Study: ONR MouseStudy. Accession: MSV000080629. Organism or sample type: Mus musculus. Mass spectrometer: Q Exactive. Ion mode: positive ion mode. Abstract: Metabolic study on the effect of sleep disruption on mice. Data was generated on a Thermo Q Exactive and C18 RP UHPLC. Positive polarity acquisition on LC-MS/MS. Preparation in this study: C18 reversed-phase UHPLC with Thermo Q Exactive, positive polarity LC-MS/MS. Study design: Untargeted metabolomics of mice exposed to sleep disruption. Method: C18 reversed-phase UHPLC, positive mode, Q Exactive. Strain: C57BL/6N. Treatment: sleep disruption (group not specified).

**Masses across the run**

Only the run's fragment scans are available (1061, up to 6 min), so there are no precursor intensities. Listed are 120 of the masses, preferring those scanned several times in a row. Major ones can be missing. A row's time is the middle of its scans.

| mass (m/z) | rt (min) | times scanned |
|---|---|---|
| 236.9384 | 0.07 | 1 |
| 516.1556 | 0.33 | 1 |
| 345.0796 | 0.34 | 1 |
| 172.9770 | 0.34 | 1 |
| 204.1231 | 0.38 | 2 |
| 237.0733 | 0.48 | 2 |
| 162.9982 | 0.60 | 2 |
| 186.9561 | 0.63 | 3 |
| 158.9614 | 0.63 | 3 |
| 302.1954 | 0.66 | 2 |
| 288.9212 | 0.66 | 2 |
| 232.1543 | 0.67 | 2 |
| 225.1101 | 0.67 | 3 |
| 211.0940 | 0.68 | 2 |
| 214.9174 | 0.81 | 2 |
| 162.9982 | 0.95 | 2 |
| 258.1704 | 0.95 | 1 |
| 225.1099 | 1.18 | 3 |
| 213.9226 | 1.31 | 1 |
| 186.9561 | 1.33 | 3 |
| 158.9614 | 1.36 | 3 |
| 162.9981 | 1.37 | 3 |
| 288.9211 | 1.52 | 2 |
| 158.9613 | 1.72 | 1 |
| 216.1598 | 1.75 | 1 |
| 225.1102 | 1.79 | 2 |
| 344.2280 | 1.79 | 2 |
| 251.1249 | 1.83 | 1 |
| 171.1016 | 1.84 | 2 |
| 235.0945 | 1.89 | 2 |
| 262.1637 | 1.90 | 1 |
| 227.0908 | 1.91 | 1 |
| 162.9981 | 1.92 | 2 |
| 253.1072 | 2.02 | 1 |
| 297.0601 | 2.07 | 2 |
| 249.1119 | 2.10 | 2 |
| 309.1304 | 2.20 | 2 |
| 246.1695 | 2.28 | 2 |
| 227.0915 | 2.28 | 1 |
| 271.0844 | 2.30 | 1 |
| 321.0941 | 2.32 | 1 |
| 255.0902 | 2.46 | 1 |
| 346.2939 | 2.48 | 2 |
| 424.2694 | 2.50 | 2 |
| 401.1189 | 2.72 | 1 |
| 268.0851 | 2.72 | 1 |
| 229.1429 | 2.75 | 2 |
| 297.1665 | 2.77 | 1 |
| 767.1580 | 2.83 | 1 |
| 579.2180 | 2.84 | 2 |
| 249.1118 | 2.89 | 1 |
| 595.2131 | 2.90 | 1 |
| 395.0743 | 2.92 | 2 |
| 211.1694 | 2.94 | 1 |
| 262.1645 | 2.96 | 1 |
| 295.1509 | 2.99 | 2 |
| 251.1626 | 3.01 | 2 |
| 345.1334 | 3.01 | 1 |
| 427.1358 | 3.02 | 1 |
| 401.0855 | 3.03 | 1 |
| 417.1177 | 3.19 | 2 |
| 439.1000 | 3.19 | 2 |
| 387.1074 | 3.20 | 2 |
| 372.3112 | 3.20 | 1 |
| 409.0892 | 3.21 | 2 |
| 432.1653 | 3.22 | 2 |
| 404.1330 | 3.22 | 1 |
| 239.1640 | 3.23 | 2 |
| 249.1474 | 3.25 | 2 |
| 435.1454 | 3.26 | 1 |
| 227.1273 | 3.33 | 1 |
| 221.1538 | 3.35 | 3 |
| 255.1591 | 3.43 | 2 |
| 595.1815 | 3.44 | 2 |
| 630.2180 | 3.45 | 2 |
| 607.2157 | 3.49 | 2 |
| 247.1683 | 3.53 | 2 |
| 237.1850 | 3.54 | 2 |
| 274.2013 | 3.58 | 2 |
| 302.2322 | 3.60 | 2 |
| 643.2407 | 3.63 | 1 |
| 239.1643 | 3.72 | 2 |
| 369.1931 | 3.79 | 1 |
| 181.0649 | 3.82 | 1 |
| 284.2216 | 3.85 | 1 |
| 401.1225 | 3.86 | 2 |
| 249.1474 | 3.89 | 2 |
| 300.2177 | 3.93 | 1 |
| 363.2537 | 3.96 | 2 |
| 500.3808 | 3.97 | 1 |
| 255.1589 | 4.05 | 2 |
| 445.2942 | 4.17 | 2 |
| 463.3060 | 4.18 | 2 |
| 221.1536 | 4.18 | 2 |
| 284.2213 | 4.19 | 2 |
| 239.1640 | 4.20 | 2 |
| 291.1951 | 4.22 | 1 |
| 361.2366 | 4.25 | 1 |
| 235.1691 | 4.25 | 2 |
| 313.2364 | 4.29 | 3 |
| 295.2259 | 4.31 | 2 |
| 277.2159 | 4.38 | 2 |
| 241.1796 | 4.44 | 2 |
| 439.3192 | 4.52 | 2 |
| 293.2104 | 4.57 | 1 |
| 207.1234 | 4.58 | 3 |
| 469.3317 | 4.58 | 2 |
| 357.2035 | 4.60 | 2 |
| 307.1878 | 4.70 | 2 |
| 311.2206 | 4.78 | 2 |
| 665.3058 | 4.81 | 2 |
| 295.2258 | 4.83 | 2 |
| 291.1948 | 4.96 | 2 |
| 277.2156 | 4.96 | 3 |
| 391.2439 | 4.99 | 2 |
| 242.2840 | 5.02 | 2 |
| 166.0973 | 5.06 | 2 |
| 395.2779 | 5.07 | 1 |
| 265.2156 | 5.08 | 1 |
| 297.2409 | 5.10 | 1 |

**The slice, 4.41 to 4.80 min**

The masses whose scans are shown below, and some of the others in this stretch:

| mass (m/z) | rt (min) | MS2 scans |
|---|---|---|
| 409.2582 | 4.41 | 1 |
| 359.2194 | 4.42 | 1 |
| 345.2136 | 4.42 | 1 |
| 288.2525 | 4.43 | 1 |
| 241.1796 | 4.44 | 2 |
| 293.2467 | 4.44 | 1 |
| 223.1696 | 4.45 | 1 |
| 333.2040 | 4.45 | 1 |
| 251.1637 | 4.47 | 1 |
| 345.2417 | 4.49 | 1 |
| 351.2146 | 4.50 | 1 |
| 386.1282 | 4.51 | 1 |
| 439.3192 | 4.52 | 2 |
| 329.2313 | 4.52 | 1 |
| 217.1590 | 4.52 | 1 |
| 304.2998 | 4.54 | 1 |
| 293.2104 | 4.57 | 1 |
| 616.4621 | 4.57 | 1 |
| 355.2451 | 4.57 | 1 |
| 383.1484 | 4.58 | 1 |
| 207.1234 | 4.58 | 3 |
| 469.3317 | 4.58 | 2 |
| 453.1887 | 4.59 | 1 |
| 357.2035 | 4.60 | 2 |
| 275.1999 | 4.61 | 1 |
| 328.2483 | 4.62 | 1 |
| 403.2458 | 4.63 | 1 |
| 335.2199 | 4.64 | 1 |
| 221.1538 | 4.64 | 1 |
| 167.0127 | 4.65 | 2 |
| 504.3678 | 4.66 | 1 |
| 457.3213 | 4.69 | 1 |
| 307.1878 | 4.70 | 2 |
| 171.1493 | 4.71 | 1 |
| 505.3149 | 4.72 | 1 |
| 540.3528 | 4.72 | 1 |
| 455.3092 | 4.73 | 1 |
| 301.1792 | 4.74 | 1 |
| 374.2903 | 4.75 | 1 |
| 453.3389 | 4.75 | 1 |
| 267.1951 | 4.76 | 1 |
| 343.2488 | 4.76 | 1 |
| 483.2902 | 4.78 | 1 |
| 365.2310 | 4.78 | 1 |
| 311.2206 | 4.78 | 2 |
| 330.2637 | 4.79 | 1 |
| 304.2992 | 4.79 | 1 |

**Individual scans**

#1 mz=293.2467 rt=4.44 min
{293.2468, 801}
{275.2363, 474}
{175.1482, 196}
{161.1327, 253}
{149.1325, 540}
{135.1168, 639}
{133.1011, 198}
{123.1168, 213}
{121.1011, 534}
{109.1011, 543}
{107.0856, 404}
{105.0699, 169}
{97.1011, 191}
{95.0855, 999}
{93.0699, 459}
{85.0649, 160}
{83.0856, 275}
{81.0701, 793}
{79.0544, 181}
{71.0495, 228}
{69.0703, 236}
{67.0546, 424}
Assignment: A weak lead: FA 18:3 methyl ester, C19H32O2, [M+H]+.
Peak formulas, by exact mass: 293.2468 C19H33O2+ (precursor) | 275.2363 C19H31O+ | 175.1482 C13H19+ | 161.1327 C12H17+ | 149.1325 C11H17+ | 135.1168 C10H15+ | 133.1011 C10H13+ | 123.1168 C9H15+ | 121.1011 C9H13+ | 109.1011 C8H13+ | 107.0856 C8H11+ | 105.0699 C8H9+ | 97.1011 C7H13+ | 95.0855 C7H11+ | 93.0699 C7H9+ | 85.0649 C5H9O+ | 83.0856 C6H11+ | 81.0701 C6H9+ | 79.0544 C6H7+ | 71.0495 C4H7O+ | 69.0703 C5H9+ | 67.0546 C5H7+

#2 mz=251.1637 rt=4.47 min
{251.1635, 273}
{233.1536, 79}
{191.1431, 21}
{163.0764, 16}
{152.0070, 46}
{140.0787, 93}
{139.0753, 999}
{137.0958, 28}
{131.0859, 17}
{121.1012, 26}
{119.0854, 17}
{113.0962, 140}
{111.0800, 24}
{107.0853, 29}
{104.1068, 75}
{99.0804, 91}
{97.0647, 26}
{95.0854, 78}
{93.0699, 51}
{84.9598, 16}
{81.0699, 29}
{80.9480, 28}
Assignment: Ion C15H23O3+, likely [M+H]+ of C15H22O3; structure open.
Peak formulas, by exact mass: 251.1635 C15H23O3+ (precursor) | 233.1536 C15H21O2+ | 139.0753 C8H11O2+ | 113.0962 C7H13O+ | 99.0804 C6H11O+ | 95.0854 C7H11+ | 93.0699 C7H9+

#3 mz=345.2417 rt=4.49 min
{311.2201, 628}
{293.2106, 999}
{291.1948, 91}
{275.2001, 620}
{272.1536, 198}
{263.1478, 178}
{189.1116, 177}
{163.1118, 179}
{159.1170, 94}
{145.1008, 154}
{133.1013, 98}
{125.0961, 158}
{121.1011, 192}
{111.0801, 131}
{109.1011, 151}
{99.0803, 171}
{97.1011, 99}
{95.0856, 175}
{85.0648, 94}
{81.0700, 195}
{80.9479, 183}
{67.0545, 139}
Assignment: Ion formula C22H33O3+; adduct and structure open.
Possible structures for C22H32O3 [M+H]+ (probability): Metenolone acetate, CC(=O)OC1CCC2C3CCC4CC(=O)C=C(C)C4(C)C3CCC12C, p=0.14 | something else, p=0.86
Peak formulas, by exact mass: 293.2106 C18H29O3+ | 291.1948 C18H27O3+ | 275.2001 C18H27O2+ | 163.1118 C11H15O+ | 159.1170 C12H15+ | 145.1008 C11H13+ | 133.1013 C10H13+ | 125.0961 C8H13O+ | 121.1011 C9H13+ | 111.0801 C7H11O+ | 109.1011 C8H13+ | 99.0803 C6H11O+ | 97.1011 C7H13+ | 95.0856 C7H11+ | 85.0648 C5H9O+ | 81.0700 C6H9+ | 67.0545 C5H7+

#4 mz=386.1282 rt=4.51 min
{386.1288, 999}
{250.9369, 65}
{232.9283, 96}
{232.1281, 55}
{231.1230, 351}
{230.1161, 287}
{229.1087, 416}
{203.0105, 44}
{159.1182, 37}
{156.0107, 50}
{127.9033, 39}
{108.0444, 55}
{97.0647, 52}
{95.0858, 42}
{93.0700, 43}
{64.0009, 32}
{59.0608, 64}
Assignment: Ion C18H20N5O3S+, likely [M+H]+ of C18H19N5O3S; structure open. Likely class: Benzene and substituted derivatives.
Possible structures for C18H19N5O3S [M+H]+ (probability): Nc1ccc(S(=O)(=O)Nc2nc3ccccc3nc2N2CCOCC2)cc1, p=0.11 | something else, p=0.89
Peak formulas, by exact mass: 386.1288 C18H20N5O3S+ (precursor) | 231.1230 C12H15N4O+ | 229.1087 C12H13N4O+ | 156.0107 C6H6NO2S+ | 108.0444 C6H6NO+ | 97.0647 C6H9O+ | 95.0858 C7H11+ | 93.0700 C7H9+ | 59.0608 C2H7N2+

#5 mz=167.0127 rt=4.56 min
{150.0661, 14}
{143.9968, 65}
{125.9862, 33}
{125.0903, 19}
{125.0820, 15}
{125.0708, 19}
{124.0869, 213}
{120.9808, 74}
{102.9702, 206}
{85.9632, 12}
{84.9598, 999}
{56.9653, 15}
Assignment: Likely calcium adduct ion: CaC5H7N2O2+.

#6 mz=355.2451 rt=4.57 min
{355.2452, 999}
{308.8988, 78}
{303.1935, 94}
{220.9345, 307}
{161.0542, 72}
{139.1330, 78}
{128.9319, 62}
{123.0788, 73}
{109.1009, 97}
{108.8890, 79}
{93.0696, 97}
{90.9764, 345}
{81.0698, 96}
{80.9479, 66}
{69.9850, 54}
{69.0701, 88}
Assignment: Small ions: 109.1009 C8H13+, 93.0696 C7H9+, 81.0698 C6H9+, 69.0701 C5H9+.

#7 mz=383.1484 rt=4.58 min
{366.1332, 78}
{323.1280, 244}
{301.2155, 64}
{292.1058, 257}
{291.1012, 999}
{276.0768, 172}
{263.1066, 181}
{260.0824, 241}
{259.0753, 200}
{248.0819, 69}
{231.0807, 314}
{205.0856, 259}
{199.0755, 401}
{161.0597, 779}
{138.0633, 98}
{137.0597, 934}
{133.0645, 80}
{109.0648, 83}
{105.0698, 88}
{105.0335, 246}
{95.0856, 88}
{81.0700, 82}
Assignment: Ion formula C22H23O6+; adduct and structure open.
Peak formulas, by exact mass: 323.1280 C20H19O4+ | 291.1012 C19H15O3+ | 276.0768 C18H12O3+• | 263.1066 C18H15O2+ | 260.0824 C18H12O2+• | 231.0807 C17H11O+ | 205.0856 C12H13O3+ | 199.0755 C13H11O2+ | 161.0597 C10H9O2+ | 137.0597 C8H9O2+ | 133.0645 C9H9O+ | 109.0648 C7H9O+ | 105.0698 C8H9+ | 105.0335 C7H5O+ | 95.0856 C7H11+ | 81.0700 C6H9+

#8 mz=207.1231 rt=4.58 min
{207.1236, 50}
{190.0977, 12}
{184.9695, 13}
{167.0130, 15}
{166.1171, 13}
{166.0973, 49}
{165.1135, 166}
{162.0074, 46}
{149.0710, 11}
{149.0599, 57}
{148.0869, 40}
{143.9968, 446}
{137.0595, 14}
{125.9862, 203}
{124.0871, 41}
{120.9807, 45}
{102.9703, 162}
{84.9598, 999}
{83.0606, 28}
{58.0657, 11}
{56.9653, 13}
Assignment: Tentative composition C10H15N4O+. The call may need more than this one scan. Some main peaks are unassigned, so the spectrum may be mixed.

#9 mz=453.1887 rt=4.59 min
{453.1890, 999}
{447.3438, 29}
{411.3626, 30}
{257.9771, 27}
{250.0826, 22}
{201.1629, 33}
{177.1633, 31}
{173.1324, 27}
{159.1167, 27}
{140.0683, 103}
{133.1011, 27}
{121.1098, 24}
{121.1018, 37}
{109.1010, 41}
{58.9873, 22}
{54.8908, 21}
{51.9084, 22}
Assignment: Ion C24H30NaO7+, likely [M+Na]+ of C24H30O7; structure open. This ion alone may not settle the call.
Peak formulas, by exact mass: 453.1890 C24H30NaO7+ (precursor) | 201.1629 C15H21+ | 177.1633 C13H21+ | 173.1324 C13H17+ | 159.1167 C12H15+ | 133.1011 C10H13+ | 121.1018 C9H13+ | 109.1010 C8H13+

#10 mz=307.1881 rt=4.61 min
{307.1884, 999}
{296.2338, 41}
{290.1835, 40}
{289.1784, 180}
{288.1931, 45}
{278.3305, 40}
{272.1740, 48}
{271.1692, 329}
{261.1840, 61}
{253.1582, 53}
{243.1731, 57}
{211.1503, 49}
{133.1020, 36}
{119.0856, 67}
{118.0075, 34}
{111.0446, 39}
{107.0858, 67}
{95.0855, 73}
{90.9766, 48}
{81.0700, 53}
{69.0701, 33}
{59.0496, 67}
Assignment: Tentative composition C18H27O4+.
Peak formulas, by exact mass: 307.1884 C18H27O4+ (precursor) | 289.1784 C18H25O3+ | 271.1692 C18H23O2+ | 261.1840 C17H25O2+ | 253.1582 C18H21O+ | 243.1731 C17H23O+ | 133.1020 C10H13+ | 119.0856 C9H11+ | 111.0446 C6H7O2+ | 107.0858 C8H11+ | 95.0855 C7H11+ | 81.0700 C6H9+ | 69.0701 C5H9+ | 59.0496 C3H7O+

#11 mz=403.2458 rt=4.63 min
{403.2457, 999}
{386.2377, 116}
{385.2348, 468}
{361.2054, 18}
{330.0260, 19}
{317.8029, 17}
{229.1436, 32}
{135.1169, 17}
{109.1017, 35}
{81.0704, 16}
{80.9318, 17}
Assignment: Ion C22H36NaO5+, likely [M+Na]+ of C22H36O5; structure open.
Possible structures for C22H36O5 [M+Na]+ (probability): Limaprost, CCCCC(C)CC(O)C=CC1C(O)CC(=O)C1CCCCC=CC(=O)O, p=0.15 | 16,16-dimethyl Prostaglandin E2, CCCCC(C)(C)C(O)C=CC1C(O)CC(=O)C1CC=CCCCC(=O)O, p=0.10 | something else, p=0.75
Peak formulas, by exact mass: 403.2457 C22H36NaO5+ (precursor) | 385.2348 C22H34NaO4+ | 229.1436 C12H21O4+ | 109.1017 C8H13+

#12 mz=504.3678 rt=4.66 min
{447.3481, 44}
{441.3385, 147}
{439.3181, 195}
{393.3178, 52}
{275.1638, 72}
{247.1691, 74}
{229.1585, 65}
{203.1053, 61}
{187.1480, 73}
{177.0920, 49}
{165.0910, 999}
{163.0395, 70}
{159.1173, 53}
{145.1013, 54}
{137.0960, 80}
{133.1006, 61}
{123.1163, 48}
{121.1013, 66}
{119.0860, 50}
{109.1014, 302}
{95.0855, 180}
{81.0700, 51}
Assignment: Ion C30H50NO5+, likely [M+NH4]+ of C30H46O5; structure open.
Peak formulas, by exact mass: 447.3481 C28H47O4+ | 441.3385 C29H45O3+ | 439.3181 C29H43O3+ | 275.1638 C17H23O3+ | 247.1691 C16H23O2+ | 229.1585 C16H21O+ | 187.1480 C14H19+ | 177.0920 C11H13O2+ | 165.0910 C10H13O2+ | 163.0395 C9H7O3+ | 159.1173 C12H15+ | 145.1013 C11H13+ | 137.0960 C9H13O+ | 133.1006 C10H13+ | 123.1163 C9H15+ | 121.1013 C9H13+ | 119.0860 C9H11+ | 109.1014 C8H13+ | 95.0855 C7H11+ | 81.0700 C6H9+

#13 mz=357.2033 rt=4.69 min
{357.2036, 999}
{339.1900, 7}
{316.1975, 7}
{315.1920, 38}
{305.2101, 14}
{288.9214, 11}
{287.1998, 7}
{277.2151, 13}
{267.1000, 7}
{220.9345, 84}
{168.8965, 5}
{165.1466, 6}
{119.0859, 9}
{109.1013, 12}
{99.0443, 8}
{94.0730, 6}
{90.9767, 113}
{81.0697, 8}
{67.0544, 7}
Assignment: Tentative composition C20H30NaO4+. This ion alone may not settle the call.

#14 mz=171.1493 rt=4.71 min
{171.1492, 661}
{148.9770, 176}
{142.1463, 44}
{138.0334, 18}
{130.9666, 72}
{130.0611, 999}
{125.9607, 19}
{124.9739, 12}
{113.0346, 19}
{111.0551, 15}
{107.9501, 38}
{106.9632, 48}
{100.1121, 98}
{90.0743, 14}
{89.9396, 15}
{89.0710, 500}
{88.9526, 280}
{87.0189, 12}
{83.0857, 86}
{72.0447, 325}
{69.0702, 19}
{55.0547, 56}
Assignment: Ion C9H19N2O+, likely [M+H]+ of C9H18N2O; structure open.

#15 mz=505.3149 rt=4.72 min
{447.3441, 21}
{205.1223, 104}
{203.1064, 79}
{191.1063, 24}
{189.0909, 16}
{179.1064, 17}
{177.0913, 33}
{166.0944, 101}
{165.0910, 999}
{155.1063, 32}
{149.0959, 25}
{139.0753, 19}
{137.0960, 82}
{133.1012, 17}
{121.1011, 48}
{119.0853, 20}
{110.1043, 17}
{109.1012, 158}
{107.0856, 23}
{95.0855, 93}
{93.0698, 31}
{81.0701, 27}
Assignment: Ion formula C29H45O7+; adduct and structure open.
Peak formulas, by exact mass: 205.1223 C13H17O2+ | 203.1064 C13H15O2+ | 165.0910 C10H13O2+ | 137.0960 C9H13O+ | 121.1011 C9H13+ | 109.1012 C8H13+ | 95.0855 C7H11+

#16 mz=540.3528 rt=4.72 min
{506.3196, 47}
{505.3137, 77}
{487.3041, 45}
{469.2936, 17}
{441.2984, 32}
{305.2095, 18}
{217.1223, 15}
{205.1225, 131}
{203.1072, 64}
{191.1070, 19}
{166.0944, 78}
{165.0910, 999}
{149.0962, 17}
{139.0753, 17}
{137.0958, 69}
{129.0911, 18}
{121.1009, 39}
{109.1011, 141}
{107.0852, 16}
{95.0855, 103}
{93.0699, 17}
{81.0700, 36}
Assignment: Tentative composition C29H50NO8+.
Peak formulas, by exact mass: 505.3137 C29H45O7+ | 487.3041 C29H43O6+ | 205.1225 C13H17O2+ | 203.1072 C13H15O2+ | 165.0910 C10H13O2+ | 137.0958 C9H13O+ | 109.1011 C8H13+ | 95.0855 C7H11+

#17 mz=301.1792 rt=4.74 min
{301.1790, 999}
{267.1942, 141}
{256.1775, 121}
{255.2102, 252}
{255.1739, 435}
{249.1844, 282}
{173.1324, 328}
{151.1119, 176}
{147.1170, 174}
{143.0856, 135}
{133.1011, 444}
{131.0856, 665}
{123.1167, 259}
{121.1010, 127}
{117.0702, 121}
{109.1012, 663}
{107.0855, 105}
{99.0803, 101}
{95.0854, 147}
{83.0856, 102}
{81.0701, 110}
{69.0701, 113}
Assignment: Ion C19H25O3+, likely [M+H]+ of C19H24O3; structure open.
Possible structures for C19H24O3 [M+H]+ (probability): Angustanoic acid G, CC(=O)c1ccc2c(c1)CCC1C(C)(C(=O)O)CCCC21C, p=0.49 | something else, p=0.51
Peak formulas, by exact mass: 301.1790 C19H25O3+ (precursor) | 255.1739 C18H23O+ | 173.1324 C13H17+ | 151.1119 C10H15O+ | 147.1170 C11H15+ | 143.0856 C11H11+ | 133.1011 C10H13+ | 131.0856 C10H11+ | 123.1167 C9H15+ | 121.1010 C9H13+ | 117.0702 C9H9+ | 109.1012 C8H13+ | 107.0855 C8H11+ | 99.0803 C6H11O+ | 95.0854 C7H11+ | 83.0856 C6H11+ | 81.0701 C6H9+ | 69.0701 C5H9+

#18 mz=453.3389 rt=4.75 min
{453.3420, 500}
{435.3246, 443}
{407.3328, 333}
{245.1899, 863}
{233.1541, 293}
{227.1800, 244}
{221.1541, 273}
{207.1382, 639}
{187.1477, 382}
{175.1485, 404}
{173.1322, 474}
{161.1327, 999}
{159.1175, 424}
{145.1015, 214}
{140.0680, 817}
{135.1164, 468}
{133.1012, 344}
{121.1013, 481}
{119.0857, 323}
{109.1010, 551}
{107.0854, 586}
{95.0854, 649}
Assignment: Ion formula C30H45O3+; adduct and structure open.
Peak formulas, by exact mass: 435.3246 C30H43O2+ | 407.3328 C29H43O+ | 245.1899 C17H25O+ | 233.1541 C15H21O2+ | 227.1800 C17H23+ | 221.1541 C14H21O2+ | 207.1382 C13H19O2+ | 187.1477 C14H19+ | 175.1485 C13H19+ | 173.1322 C13H17+ | 161.1327 C12H17+ | 159.1175 C12H15+ | 145.1015 C11H13+ | 135.1164 C10H15+ | 133.1012 C10H13+ | 121.1013 C9H13+ | 119.0857 C9H11+ | 109.1010 C8H13+ | 107.0854 C8H11+ | 95.0854 C7H11+

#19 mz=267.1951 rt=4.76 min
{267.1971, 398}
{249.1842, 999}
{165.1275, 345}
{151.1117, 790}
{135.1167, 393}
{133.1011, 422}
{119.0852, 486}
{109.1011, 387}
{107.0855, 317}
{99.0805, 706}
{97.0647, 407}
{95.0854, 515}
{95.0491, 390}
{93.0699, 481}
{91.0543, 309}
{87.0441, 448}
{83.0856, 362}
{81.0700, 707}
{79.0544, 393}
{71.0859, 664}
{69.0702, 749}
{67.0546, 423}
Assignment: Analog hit: FA 18:3;O | [M+H]+ | delta -28.0313 | -C2H4. So [M+H]+ of C16H26O3. Probably C2H4 fewer (chain two carbons shorter); the site is not known. The formula is firmer than the structure.
Peak formulas, by exact mass: 267.1971 C16H27O3+ (precursor) | 249.1842 C16H25O2+ | 165.1275 C11H17O+ | 151.1117 C10H15O+ | 135.1167 C10H15+ | 133.1011 C10H13+ | 119.0852 C9H11+ | 109.1011 C8H13+ | 107.0855 C8H11+ | 99.0805 C6H11O+ | 97.0647 C6H9O+ | 95.0854 C7H11+ | 95.0491 C6H7O+ | 93.0699 C7H9+ | 91.0543 C7H7+ | 83.0856 C6H11+ | 81.0700 C6H9+ | 79.0544 C6H7+ | 71.0859 C5H11+ | 69.0702 C5H9+ | 67.0546 C5H7+

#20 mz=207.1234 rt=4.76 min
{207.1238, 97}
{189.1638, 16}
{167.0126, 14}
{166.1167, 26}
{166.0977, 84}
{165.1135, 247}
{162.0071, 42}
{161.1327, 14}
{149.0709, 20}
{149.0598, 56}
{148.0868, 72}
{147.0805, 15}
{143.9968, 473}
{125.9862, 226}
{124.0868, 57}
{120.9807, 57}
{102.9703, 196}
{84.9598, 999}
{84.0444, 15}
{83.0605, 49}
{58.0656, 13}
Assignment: Ion formula C10H15N4O+; adduct and structure open. This ion alone may not settle the call. Some main peaks are unassigned, so the spectrum may be mixed.

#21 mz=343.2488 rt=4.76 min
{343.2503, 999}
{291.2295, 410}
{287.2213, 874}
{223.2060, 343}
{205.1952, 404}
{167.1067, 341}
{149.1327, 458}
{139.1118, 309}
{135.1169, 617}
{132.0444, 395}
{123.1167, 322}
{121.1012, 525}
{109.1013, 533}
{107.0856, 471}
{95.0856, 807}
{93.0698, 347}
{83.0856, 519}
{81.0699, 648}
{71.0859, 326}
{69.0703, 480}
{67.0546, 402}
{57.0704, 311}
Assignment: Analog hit: MG 16:1 | [M+H-H2O]+ | delta +31.9898 | +O2. That gives C19H35O5+. The scaffold is a hypothesis.
Peak formulas, by exact mass: 343.2503 C19H35O5+ (precursor) | 167.1067 C10H15O2+ | 149.1327 C11H17+ | 139.1118 C9H15O+ | 135.1169 C10H15+ | 123.1167 C9H15+ | 121.1012 C9H13+ | 109.1013 C8H13+ | 107.0856 C8H11+ | 95.0856 C7H11+ | 93.0698 C7H9+ | 83.0856 C6H11+ | 81.0699 C6H9+ | 71.0859 C5H11+ | 69.0703 C5H9+ | 67.0546 C5H7+ | 57.0704 C4H9+

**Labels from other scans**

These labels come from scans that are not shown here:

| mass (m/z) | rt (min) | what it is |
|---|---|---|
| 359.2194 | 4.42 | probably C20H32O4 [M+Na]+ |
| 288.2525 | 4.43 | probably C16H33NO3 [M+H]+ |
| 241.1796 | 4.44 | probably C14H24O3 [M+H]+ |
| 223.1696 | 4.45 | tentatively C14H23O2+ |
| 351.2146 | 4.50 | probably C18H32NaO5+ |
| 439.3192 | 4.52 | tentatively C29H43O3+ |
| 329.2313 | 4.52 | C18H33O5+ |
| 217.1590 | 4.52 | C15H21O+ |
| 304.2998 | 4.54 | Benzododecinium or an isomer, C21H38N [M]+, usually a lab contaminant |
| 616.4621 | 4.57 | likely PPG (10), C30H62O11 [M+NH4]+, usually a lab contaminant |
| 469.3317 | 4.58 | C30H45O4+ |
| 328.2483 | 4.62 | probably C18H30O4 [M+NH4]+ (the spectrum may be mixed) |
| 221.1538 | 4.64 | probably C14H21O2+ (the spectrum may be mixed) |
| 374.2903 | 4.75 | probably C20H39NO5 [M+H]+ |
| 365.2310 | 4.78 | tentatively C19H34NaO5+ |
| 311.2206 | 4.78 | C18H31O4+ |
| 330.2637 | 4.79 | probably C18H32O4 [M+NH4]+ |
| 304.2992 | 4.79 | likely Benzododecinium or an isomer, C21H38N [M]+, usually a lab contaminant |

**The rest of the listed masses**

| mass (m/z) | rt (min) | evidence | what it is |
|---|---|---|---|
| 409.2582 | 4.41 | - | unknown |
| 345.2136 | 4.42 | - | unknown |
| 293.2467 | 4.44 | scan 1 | tentatively FA 18:3 methyl ester, C19H32O2 [M+H]+ |
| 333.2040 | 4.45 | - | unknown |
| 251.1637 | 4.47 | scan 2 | probably C15H22O3 [M+H]+ |
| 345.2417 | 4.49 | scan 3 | C22H33O3+ |
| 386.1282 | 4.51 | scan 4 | probably C18H19N5O3S [M+H]+ |
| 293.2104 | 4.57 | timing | probably [M+H-H2O]+ of the molecule that gives 328.2483 (C18H30O4) |
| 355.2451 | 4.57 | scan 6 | unknown |
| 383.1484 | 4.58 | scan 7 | C22H23O6+ |
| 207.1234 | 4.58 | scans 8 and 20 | tentatively C10H15N4O+ (the spectrum may be mixed) |
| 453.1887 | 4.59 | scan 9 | probably C24H30O7 [M+Na]+ |
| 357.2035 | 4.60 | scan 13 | tentatively C20H30NaO4+ |
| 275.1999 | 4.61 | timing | probably [M+H-2H2O]+ of the molecule that gives 328.2483 (C18H30O4) |
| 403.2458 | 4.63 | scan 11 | probably C22H36O5 [M+Na]+ |
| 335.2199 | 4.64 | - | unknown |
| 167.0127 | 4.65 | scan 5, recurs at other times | probably a calcium adduct ion (perhaps background, or a peak's tail) |
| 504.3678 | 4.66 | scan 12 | probably C30H46O5 [M+NH4]+ |
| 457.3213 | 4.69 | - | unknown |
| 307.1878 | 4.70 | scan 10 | tentatively C18H27O4+ |
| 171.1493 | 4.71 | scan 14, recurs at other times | probably C9H18N2O [M+H]+ (perhaps background, or a peak's tail) |
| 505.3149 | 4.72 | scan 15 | C29H45O7+ |
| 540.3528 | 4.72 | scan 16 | tentatively C29H50NO8+ |
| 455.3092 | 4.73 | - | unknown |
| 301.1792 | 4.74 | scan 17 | probably C19H24O3 [M+H]+ |
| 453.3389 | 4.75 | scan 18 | C30H45O3+ |
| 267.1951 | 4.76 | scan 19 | probably C16H26O3 [M+H]+ |
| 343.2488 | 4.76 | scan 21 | C19H35O5+ |
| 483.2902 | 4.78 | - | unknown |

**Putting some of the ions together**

- At 4.62 min, 3 masses probably come from one molecule, C18H30O4: 328.2483 [M+NH4]+, 293.2104 [M+H-H2O]+ and 275.1999 [M+H-2H2O]+.